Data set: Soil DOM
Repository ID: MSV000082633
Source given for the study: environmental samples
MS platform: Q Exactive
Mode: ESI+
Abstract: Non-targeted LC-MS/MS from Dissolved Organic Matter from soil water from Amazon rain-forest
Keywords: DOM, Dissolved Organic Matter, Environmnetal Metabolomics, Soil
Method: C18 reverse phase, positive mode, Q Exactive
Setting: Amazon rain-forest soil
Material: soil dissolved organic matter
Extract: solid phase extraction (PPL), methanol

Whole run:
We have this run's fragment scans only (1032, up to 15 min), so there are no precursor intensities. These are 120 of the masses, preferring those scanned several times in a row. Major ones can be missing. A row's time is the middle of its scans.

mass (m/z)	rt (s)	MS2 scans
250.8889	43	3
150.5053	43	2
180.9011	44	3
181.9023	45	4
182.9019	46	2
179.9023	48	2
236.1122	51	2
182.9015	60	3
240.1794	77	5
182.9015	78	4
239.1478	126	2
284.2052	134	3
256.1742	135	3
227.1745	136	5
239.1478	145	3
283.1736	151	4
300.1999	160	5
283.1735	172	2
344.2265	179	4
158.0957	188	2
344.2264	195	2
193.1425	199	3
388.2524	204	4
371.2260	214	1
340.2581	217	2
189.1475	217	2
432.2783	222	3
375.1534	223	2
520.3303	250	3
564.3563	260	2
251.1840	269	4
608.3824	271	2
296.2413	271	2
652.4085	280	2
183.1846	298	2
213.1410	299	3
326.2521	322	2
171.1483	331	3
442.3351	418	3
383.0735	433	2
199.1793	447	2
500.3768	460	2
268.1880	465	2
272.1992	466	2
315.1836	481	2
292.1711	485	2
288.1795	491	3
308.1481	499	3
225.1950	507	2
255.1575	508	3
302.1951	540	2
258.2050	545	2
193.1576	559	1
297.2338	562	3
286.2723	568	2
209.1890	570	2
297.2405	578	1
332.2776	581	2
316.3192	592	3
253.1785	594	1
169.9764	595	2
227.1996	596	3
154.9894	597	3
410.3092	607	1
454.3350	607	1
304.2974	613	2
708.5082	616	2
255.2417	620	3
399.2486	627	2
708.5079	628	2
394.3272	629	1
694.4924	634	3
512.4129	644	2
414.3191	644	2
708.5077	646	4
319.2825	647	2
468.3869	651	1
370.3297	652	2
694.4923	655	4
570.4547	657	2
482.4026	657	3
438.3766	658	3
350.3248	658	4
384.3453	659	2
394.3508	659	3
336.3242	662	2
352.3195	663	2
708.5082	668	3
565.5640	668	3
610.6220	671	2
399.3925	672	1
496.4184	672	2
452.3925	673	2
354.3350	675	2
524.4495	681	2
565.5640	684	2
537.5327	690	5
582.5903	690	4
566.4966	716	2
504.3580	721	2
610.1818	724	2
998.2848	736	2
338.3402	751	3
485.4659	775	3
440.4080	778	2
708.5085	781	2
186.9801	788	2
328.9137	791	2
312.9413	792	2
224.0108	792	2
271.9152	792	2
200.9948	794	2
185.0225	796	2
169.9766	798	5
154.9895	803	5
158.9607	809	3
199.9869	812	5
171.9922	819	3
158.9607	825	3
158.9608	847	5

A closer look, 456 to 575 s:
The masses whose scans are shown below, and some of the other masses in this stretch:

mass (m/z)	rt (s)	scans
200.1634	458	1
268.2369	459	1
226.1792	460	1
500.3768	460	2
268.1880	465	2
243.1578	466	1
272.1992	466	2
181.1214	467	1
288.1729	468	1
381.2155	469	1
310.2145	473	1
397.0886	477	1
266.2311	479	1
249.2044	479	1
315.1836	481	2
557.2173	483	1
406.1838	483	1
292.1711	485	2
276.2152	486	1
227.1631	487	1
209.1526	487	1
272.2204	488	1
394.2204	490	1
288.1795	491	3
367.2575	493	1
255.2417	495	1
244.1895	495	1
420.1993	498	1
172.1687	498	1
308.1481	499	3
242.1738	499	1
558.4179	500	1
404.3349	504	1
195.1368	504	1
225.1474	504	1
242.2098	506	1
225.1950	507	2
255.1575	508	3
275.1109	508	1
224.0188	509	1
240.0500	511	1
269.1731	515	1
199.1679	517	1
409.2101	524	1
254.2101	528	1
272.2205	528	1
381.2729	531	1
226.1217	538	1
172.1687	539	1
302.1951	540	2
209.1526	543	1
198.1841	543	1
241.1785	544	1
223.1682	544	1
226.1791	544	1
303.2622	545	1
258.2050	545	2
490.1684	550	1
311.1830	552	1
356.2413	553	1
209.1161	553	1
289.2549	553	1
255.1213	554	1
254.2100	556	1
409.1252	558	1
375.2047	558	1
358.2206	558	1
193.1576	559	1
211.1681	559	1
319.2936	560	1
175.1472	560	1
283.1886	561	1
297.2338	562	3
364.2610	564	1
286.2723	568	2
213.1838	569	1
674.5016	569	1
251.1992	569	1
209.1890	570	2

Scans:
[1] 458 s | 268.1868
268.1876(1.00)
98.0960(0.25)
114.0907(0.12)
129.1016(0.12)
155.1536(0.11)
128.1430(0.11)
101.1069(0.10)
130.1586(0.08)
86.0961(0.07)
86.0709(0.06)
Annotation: By mass alone: 130.1586 C8H20N+, 128.1430 C8H18N+, 114.0907 C6H12NO+, 101.1069 C5H13N2+, 98.0960 C6H12N+, 86.0961 C5H12N+.

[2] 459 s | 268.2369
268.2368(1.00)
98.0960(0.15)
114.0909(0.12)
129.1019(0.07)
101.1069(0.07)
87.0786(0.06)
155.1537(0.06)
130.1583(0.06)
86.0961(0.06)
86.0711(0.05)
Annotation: Precursor ion composition C15H30N3O+; no structure assigned.
Annotated peaks:
86.0711: C3H8N3+ (C12H22O lost)
86.0961: C5H12N+ (C10H18N2O lost)
98.0960: C6H12N+ (C9H18N2O lost)
101.1069: C5H13N2+ (C10H17NO lost)
114.0909: C6H12NO+ (C9H18N2 lost)
129.1019: C6H13N2O+ (C9H17N lost)
130.1583: C8H20N+ (C7H10N2O lost)
155.1537: C9H19N2+ (C6H11NO lost)
268.2368: precursor

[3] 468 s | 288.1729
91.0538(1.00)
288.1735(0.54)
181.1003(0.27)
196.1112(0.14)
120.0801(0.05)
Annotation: Neutral formula C21H21N ([M+H]+); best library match Tribenzylamine, SMILES c1ccc(CN(Cc2ccccc2)Cc2ccccc2)cc1. Belongs to Benzenoids > Benzene and substituted derivatives.
Annotated peaks:
91.0538: C7H7+ benzyl/tropylium
120.0801: C8H10N+ (C13H12 lost)
181.1003: C14H13+ (C7H9N lost)
196.1112: C14H14N+ from *N(Cc1ccccc1)Cc1ccccc1
288.1735: precursor

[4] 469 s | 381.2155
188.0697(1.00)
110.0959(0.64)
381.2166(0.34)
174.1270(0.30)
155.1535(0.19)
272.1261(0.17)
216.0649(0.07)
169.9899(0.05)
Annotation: Ion formula probably C23H29N2O3+. (p = 0.75).
Annotated peaks:
110.0959: C7H12N+
155.1535: C9H19N2+
174.1270: C12H16N+
188.0697: C11H10NO2+ (C12H19NO lost)
216.0649: C12H10NO3+ (C11H19N lost)
272.1261: C16H18NO3+ (C7H11N lost)
381.2166: precursor

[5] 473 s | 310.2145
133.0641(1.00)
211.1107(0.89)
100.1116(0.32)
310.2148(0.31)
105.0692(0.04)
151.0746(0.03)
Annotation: Likely formula C21H27NO ([M+H]+, ion C21H28NO+). (p = 0.95).
Annotated peaks:
100.1116: C6H14N+
105.0692: C8H9+
133.0641: C9H9O+ (C12H19N lost)
211.1107: C15H15O+ (C6H13N lost)
310.2148: precursor

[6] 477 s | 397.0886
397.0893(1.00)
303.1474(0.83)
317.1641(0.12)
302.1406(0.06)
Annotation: Ion formula probably C21H22BrN2O+. (p = 0.61).
Annotated peaks:
303.1474: C20H19N2O+ (CH3Br lost)
317.1641: C21H21N2O+ (HBr lost)
397.0893: precursor

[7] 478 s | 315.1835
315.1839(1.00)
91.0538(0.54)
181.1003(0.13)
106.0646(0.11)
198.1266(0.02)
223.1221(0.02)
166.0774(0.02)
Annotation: Likely formula C22H22N2 ([M+H]+, ion C22H23N2+). (p = 0.99). Class: Benzene and substituted derivatives.
Annotated peaks:
91.0538: C7H7+
106.0646: C7H8N+
181.1003: C14H13+ (C8H10N2 lost)
198.1266: C14H16N+ (C8H7N lost)
315.1839: precursor
Ranked candidates for C22H22N2 [M+H]+:
N,N,N'-tribenzylmethanimidamide, C(=NCc1ccccc1)N(Cc1ccccc1)Cc1ccccc1 0.28
N=C(Cc1ccccc1)N(Cc1ccccc1)Cc1ccccc1 (in silico) 0.12
other 0.60

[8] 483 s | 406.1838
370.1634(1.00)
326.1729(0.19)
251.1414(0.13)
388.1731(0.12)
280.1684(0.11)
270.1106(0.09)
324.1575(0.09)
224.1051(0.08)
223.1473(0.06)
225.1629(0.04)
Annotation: Likely formula C21H27NO7 ([M+H]+, ion C21H28NO7+). (p = 0.86).
Annotated peaks:
223.1473: C17H19+ (C4H9NO7 lost)
224.1051: C15H14NO+ (C6H14O6 lost)
251.1414: C18H19O+ (C3H9NO6 lost)
270.1106: C16H16NO3+ (C5H12O4 lost)
280.1684: C19H22NO+ (C2H6O6 lost)
324.1575: C20H22NO3+
326.1729: C20H24NO3+ (CH4O4 lost)
370.1634: C21H24NO5+ (2 H2O lost)
388.1731: C21H26NO6+ (H2O lost)

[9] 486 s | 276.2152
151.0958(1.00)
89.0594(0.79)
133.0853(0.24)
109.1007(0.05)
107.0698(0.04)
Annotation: Ion formula probably C14H30NO4+. (p = 0.83).
Annotated peaks:
107.0698: C4H11O3+ (C10H19NO lost)
109.1007: C8H13+
151.0958: C6H15O4+ (C8H15N lost)

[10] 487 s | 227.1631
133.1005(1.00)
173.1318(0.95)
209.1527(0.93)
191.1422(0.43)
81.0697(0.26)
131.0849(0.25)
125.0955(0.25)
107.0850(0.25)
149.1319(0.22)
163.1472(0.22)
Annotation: The ion is C13H23O3+. (p = 1.00).
Annotated peaks:
81.0697: C6H9+ (C7H14O3 lost)
107.0850: C8H11+ (C5H12O3 lost)
125.0955: C8H13O+ (C5H10O2 lost)
131.0849: C10H11+
133.1005: C10H13+
149.1319: C11H17+ (C2H6O3 lost)
163.1472: C12H19+ (CH2O2 + H2O lost)
173.1318: C13H17+ (3 H2O lost)
191.1422: C13H19O+ (2 H2O lost)
209.1527: C13H21O2+ (H2O lost)

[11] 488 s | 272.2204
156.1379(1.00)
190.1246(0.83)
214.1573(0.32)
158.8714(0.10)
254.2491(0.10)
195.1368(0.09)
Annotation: Ion formula probably C15H30NO3+.

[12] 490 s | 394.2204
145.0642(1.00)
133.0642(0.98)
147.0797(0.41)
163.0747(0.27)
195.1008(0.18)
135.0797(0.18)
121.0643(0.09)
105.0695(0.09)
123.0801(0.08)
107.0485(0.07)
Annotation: Likely formula C21H28O6 ([M+NH4]+, ion C21H32NO6+). (p = 0.99).
Annotated peaks:
105.0695: C8H9+
107.0485: C7H7O+
121.0643: C8H9O+
123.0801: C8H11O+
133.0642: C9H9O+
135.0797: C9H11O+
145.0642: C10H9O+
147.0797: C10H11O+
163.0747: C10H11O2+
195.1008: C11H15O3+ (C10H17NO3 lost)

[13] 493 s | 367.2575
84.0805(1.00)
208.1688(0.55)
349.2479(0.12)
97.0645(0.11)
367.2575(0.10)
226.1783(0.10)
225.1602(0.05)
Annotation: The ion is C20H35N2O4+. (p = 0.98). Class: Carboxylic acids and derivatives.
Annotated peaks:
84.0805: C5H10N+
97.0645: C6H9O+
208.1688: C13H22NO+ (C7H13NO3 lost)
226.1783: C13H24NO2+ (C7H11NO2 lost)
349.2479: C20H33N2O3+ (H2O lost)
367.2575: precursor

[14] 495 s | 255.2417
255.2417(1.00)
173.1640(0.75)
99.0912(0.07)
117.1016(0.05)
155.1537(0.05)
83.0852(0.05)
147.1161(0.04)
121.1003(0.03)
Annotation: Likely formula C15H30N2O ([M+H]+, ion C15H31N2O+). (p = 0.73). Class: Organonitrogen compounds.
Annotated peaks:
83.0852: C6H11+ (C9H20N2O lost)
99.0912: C5H11N2+ (C10H20O lost)
117.1016: C5H13N2O+ (C10H18 lost)
121.1003: C9H13+
155.1537: C9H19N2+ (C6H12O lost)
173.1640: C9H21N2O+ (C6H10 lost)
255.2417: precursor
Ranked candidates for C15H30N2O [M+H]+:
cyclohexyl N,N-dibutylcarbamimidate, CCCCN(CCCC)C(=N)OC1CCCCC1 0.21
other 0.79

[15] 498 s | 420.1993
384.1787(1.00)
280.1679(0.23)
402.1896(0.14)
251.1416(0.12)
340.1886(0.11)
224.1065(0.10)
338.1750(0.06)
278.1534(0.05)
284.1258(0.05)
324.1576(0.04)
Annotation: Likely formula C22H29NO7 ([M+H]+, ion C22H30NO7+). (p = 0.90).
Annotated peaks:
224.1065: C15H14NO+ (C7H16O6 lost)
251.1416: C18H19O+ (C4H11NO6 lost)
278.1534: C19H20NO+
280.1679: C19H22NO+ (C3H8O6 lost)
284.1258: C17H18NO3+ (C5H12O4 lost)
340.1886: C21H26NO3+ (CH4O4 lost)
384.1787: C22H26NO5+ (2 H2O lost)
402.1896: C22H28NO6+ (H2O lost)

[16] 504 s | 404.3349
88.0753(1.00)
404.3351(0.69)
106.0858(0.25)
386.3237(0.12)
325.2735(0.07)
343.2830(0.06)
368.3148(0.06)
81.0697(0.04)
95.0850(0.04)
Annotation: Likely formula C22H45NO5 ([M+H]+, ion C22H46NO5+). (p = 0.98). Class: Fatty Acyls.
Annotated peaks:
88.0753: C4H10NO+
106.0858: C4H12NO2+
325.2735: C20H37O3+
343.2830: C20H39O4+ (C2H7NO lost)
368.3148: C22H42NO3+ (2 H2O lost)
386.3237: C22H44NO4+ (H2O lost)
404.3351: precursor
Ranked candidates for C22H45NO5 [M+H]+:
CCCCCCCCC(O)C(O)CCCCCCCC(=O)N(CCO)CCO (in silico) 0.15
other 0.85

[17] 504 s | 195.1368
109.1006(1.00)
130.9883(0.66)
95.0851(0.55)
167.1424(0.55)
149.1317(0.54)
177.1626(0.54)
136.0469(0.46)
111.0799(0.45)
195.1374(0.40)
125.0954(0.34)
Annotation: The ion is C12H19O2+. (p = 1.00).
Annotated peaks:
95.0851: C7H11+ (C5H8O2 lost)
109.1006: C8H13+ (C4H6O2 lost)
111.0799: C7H11O+ (C5H8O lost)
125.0954: C8H13O+ (C4H6O lost)
149.1317: C11H17+ (CH2O2 lost)
167.1424: C11H19O+ (CO lost)
195.1374: precursor

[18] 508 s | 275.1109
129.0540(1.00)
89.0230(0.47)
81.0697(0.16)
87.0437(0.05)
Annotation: Ion formula probably C12H19O7+. This ion alone may not settle the call. (p = 0.69).
Annotated peaks:
81.0697: C6H9+ (C6H10O7 lost)
87.0437: C4H7O2+ (C8H12O5 lost)
89.0230: C3H5O3+ (C9H14O4 lost)
129.0540: C6H9O3+ (C6H10O4 lost)

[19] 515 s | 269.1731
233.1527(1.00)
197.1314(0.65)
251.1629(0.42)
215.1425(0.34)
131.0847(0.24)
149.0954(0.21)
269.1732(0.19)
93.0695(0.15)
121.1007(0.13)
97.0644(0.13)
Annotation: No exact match. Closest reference: FA 18:2;O3 ([M+H-H2O]+ 311.2217), shifted by -42.0470 (-C3H6). 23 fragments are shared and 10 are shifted. Ion formula C15H25O4+. The formula is firmer than the structure.
Annotated peaks:
93.0695: C7H9+ (C8H16O4 lost)
97.0644: C6H9O+ (C9H16O3 lost)
121.1007: C9H13+ (C6H12O4 lost)
131.0847: C10H11+
149.0954: C10H13O+ (C5H12O3 lost)
197.1314: C15H17+
215.1425: C15H19O+ (3 H2O lost)
233.1527: C15H21O2+ (2 H2O lost)
251.1629: C15H23O3+ (H2O lost)
269.1732: precursor

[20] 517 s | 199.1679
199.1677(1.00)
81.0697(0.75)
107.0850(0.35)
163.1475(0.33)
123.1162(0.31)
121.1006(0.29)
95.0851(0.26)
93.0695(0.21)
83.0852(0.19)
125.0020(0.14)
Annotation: The ion is C12H23O2+. (p = 1.00).
Annotated peaks:
81.0697: C6H9+ (C6H14O2 lost)
83.0852: C6H11+ (C6H12O2 lost)
93.0695: C7H9+
95.0851: C7H11+ (C5H12O2 lost)
107.0850: C8H11+
121.1006: C9H13+
123.1162: C9H15+ (C3H8O2 lost)
163.1475: C12H19+ (2 H2O lost)
199.1677: precursor

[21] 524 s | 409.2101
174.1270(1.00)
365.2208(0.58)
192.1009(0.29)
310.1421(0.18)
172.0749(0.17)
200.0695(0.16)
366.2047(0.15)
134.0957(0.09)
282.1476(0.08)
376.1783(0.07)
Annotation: Likely formula C24H28N2O4 ([M+H]+, ion C24H29N2O4+). (p = 0.88).
Annotated peaks:
134.0957: C9H12N+
172.0749: C11H10NO+
174.1270: C12H16N+
192.1009: C11H14NO2+
200.0695: C12H10NO2+
282.1476: C18H20NO2+ (C6H9NO2 lost)
310.1421: C19H20NO3+ (C5H9NO lost)
365.2208: C23H29N2O2+ (CO2 lost)
366.2047: C23H28NO3+ (HNCO lost)

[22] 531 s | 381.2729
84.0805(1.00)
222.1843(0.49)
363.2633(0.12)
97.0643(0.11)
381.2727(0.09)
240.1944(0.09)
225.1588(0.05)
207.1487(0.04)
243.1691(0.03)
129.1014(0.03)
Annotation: Likely formula C21H36N2O4 ([M+H]+, ion C21H37N2O4+). (p = 0.80).
Annotated peaks:
84.0805: C5H10N+
97.0643: C6H9O+
222.1843: C14H24NO+ (C7H13NO3 lost)
225.1588: C12H21N2O2+ (C9H16O2 lost)
240.1944: C14H26NO2+ (C7H11NO2 lost)
363.2633: C21H35N2O3+ (H2O lost)
381.2727: precursor

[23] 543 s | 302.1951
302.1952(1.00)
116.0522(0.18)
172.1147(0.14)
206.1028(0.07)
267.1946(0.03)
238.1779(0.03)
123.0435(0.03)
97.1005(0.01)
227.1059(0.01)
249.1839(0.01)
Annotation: By mass alone: 97.1005 C7H13+. Formula candidates: C16H32NS2+ 0.27.

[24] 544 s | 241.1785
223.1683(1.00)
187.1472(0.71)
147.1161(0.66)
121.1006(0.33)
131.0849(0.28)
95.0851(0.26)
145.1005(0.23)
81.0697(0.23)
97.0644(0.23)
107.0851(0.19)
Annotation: Tentatively the lipid FA 14:2;O (C14H24O3, [M+H]+). (p = 0.51).
Annotated peaks:
81.0697: C6H9+ (C8H16O3 lost)
95.0851: C7H11+ (C7H14O3 lost)
97.0644: C6H9O+ (C8H16O2 lost)
107.0851: C8H11+ (C6H14O3 lost)
121.1006: C9H13+ (C5H12O3 lost)
131.0849: C10H11+
145.1005: C11H13+
147.1161: C11H15+
187.1472: C14H19+ (3 H2O lost)
223.1683: C14H23O2+ (H2O lost)

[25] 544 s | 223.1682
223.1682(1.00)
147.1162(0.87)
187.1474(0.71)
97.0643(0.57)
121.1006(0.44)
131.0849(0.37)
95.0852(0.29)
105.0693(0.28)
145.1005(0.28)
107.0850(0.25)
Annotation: Elutes with scan 24, and together they fit one molecule, C14H24O3, as [M+H]+ there and [M+H-H2O]+ here. That would make the ion C14H23O2+.
Annotated peaks:
95.0852: C7H11+ (C7H12O2 lost)
97.0643: C6H9O+ (C8H14O lost)
105.0693: C8H9+ (C6H14O2 lost)
107.0850: C8H11+ (C6H12O2 lost)
121.1006: C9H13+ (C5H10O2 lost)
145.1005: C11H13+
147.1162: C11H15+ (C3H8O2 lost)
187.1474: C14H19+ (2 H2O lost)
223.1682: precursor

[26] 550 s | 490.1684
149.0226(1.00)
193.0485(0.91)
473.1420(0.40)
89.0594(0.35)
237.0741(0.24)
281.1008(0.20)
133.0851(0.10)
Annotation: Likely formula C24H24O10 ([M+NH4]+, ion C24H28NO10+). (p = 0.97). Class: Carboxylic acids and derivatives.
Annotated peaks:
89.0594: C4H9O2+
133.0851: C6H13O3+
149.0226: C8H5O3+
193.0485: C10H9O4+
237.0741: C12H13O5+
281.1008: C14H17O6+
473.1420: C24H25O10+ (NH3 lost)

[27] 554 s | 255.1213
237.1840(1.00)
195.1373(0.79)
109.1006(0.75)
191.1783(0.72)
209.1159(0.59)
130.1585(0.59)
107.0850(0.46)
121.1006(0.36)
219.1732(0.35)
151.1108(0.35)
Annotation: Likely formula C13H18O5 ([M+H]+, ion C13H19O5+). (p = 0.90).
Annotated peaks:
107.0850: C8H11+ (C5H8O5 lost)
109.1006: C8H13+ (C5H6O5 lost)
121.1006: C9H13+ (C4H6O5 lost)
151.1108: C10H15O+ (C3H4O4 lost)
209.1159: C12H17O3+ (CH2O2 lost)

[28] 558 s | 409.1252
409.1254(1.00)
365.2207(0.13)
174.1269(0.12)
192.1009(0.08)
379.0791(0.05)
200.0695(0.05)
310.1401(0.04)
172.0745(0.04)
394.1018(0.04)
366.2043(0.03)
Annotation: By mass alone: 174.1269 C12H16N+.

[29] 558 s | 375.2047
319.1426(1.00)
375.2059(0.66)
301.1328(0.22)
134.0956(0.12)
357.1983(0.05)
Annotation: Likely formula C24H26N2O2 ([M+H]+, ion C24H27N2O2+). (p = 0.90).
Annotated peaks:
134.0956: C9H12N+
301.1328: C20H17N2O+ (C4H10O lost)
319.1426: C20H19N2O2+ (C4H8 lost)
375.2059: precursor

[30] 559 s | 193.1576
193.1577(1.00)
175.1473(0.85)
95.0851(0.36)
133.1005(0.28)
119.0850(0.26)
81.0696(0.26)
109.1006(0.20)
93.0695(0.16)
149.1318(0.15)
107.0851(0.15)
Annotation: Level 3: related to the [M+H-2H2O]+ ion of 12-Hydroxy lauric acid, O=C(O)CCCCCCCCCCCO, with +C (+12.0000 Da). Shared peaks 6, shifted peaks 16. That gives C13H21O+. The scaffold is a hypothesis.
Annotated peaks:
81.0696: C6H9+ (C7H12O lost)
93.0695: C7H9+ (C6H12O lost)
95.0851: C7H11+ (C6H10O lost)
107.0851: C8H11+ (C5H10O lost)
109.1006: C8H13+ (C5H8O lost)
119.0850: C9H11+ (C4H10O lost)
133.1005: C10H13+ (C3H8O lost)
149.1318: C11H17+ (C2H4O lost)
175.1473: C13H19+ (H2O lost)
193.1577: precursor

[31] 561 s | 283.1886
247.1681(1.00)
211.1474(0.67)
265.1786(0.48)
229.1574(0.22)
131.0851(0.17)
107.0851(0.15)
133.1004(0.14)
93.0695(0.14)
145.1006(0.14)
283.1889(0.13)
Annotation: The ion is C16H27O4+. (p = 1.00).
Annotated peaks:
93.0695: C7H9+ (C9H18O4 lost)
107.0851: C8H11+ (C8H16O4 lost)
131.0851: C10H11+
133.1004: C10H13+ (C6H14O4 lost)
145.1006: C11H13+
211.1474: C16H19+
229.1574: C16H21O+ (3 H2O lost)
247.1681: C16H23O2+ (2 H2O lost)
265.1786: C16H25O3+ (H2O lost)
283.1889: precursor

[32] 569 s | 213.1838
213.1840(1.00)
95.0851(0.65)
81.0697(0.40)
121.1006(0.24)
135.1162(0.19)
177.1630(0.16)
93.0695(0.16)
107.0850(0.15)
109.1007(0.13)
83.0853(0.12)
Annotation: Likely formula C13H24O2 ([M+H]+, ion C13H25O2+). (p = 0.90).
Annotated peaks:
81.0697: C6H9+ (C7H16O2 lost)
83.0853: C6H11+ (C7H14O2 lost)
93.0695: C7H9+
95.0851: C7H11+ (C6H14O2 lost)
107.0850: C8H11+
109.1007: C8H13+ (C5H12O2 lost)
135.1162: C10H15+
177.1630: C13H21+ (2 H2O lost)
213.1840: precursor

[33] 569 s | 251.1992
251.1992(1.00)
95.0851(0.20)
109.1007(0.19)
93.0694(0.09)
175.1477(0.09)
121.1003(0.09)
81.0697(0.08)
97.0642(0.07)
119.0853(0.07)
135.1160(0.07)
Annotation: The ion is C16H27O2+. (p = 1.00).
Annotated peaks:
81.0697: C6H9+ (C10H18O2 lost)
93.0694: C7H9+ (C9H18O2 lost)
95.0851: C7H11+ (C9H16O2 lost)
97.0642: C6H9O+ (C10H18O lost)
109.1007: C8H13+ (C8H14O2 lost)
119.0853: C9H11+ (C7H16O2 lost)
121.1003: C9H13+ (C7H14O2 lost)
135.1160: C10H15+ (C6H12O2 lost)
175.1477: C13H19+ (C3H8O2 lost)
251.1992: precursor

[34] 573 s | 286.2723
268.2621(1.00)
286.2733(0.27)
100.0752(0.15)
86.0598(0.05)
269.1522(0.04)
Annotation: Likely formula C17H35NO2 ([M+H]+, ion C17H36NO2+). (p = 0.89).
Annotated peaks:
86.0598: C4H8NO+
100.0752: C5H10NO+ (C12H26O lost)
268.2621: C17H34NO+ (H2O lost)
286.2733: precursor

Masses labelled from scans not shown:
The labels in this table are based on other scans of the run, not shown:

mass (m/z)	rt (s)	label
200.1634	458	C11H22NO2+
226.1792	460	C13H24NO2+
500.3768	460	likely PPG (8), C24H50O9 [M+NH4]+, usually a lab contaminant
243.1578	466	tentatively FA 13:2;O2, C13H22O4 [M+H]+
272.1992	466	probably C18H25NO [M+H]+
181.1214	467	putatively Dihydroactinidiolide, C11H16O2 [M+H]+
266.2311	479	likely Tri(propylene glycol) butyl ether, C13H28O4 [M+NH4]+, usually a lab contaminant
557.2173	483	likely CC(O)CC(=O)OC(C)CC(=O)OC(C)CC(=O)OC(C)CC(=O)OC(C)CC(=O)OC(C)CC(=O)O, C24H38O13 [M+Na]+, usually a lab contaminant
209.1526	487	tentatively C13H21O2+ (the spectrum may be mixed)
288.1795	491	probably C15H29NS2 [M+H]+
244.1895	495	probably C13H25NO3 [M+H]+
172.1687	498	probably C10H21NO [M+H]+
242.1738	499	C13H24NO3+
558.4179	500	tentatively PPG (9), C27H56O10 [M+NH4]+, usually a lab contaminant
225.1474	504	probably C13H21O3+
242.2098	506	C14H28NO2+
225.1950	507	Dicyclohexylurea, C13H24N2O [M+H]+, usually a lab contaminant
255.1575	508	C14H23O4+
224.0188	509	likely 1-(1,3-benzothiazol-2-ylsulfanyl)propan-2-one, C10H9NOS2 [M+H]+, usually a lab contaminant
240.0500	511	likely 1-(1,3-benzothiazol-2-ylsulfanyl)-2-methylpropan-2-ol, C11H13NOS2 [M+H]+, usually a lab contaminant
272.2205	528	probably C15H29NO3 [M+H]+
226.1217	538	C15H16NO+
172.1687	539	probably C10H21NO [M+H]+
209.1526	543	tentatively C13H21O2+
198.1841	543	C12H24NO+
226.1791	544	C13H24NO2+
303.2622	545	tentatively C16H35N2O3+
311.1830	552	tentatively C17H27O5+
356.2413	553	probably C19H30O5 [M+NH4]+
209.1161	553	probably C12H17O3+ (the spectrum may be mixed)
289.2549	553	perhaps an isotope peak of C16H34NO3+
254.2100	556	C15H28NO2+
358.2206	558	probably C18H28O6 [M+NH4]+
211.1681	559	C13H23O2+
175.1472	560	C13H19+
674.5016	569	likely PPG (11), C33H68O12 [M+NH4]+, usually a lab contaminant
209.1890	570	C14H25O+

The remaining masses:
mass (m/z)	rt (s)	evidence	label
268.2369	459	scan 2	C15H30N3O+
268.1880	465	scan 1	unassigned
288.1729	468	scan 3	putatively Tribenzylamine, C21H21N [M+H]+, usually a lab contaminant
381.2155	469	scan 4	tentatively C23H29N2O3+
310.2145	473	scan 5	probably C21H27NO [M+H]+
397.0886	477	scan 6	tentatively C21H22BrN2O+
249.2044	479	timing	probably [M+H]+ of the molecule that gives 266.2311 (likely Tri(propylene glycol) butyl ether), usually a lab contaminant
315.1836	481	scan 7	probably C22H22N2 [M+H]+
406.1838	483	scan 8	probably C21H27NO7 [M+H]+
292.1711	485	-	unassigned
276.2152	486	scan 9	tentatively C14H30NO4+
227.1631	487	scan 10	C13H23O3+
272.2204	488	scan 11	tentatively C15H30NO3+
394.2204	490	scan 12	probably C21H28O6 [M+NH4]+
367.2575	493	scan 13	C20H35N2O4+
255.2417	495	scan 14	probably C15H30N2O [M+H]+
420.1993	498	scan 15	probably C22H29NO7 [M+H]+
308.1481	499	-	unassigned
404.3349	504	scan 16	probably C22H45NO5 [M+H]+
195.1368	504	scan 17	C12H19O2+
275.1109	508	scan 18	tentatively C12H19O7+
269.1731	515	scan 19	C15H25O4+
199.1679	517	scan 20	C12H23O2+
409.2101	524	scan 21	probably C24H28N2O4 [M+H]+
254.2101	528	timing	probably [M+H-H2O]+ of the molecule that gives 272.2205 (C15H29NO3)
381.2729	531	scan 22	probably C21H36N2O4 [M+H]+
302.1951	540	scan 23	unassigned
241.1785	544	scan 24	tentatively FA 14:2;O, C14H24O3 [M+H]+
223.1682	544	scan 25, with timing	probably [M+H-H2O]+ of the molecule that gives 241.1785 (tentatively FA 14:2;O)
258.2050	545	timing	probably [M+NH4]+ of the molecule that gives 241.1785 (tentatively FA 14:2;O)
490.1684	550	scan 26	probably C24H24O10 [M+NH4]+
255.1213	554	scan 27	probably C13H18O5 [M+H]+
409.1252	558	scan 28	unassigned
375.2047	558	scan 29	probably C24H26N2O2 [M+H]+
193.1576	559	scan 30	C13H21O+
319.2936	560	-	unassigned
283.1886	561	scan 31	C16H27O4+
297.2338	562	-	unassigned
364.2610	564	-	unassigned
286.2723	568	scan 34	probably C17H35NO2 [M+H]+
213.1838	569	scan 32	probably C13H24O2 [M+H]+
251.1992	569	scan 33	C16H27O2+

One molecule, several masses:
- At 479 s, 2 masses probably come from one molecule, likely Tri(propylene glycol) butyl ether (C13H28O4), usually a lab contaminant: 266.2311 [M+NH4]+ and 249.2044 [M+H]+.
- At 528 s, 2 masses probably come from one molecule, C15H29NO3: 272.2205 [M+H]+ and 254.2101 [M+H-H2O]+.
- At 544 s, 3 masses probably come from one molecule, tentatively FA 14:2;O (C14H24O3): 241.1785 [M+H]+, 258.2050 [M+NH4]+ and 223.1682 [M+H-H2O]+.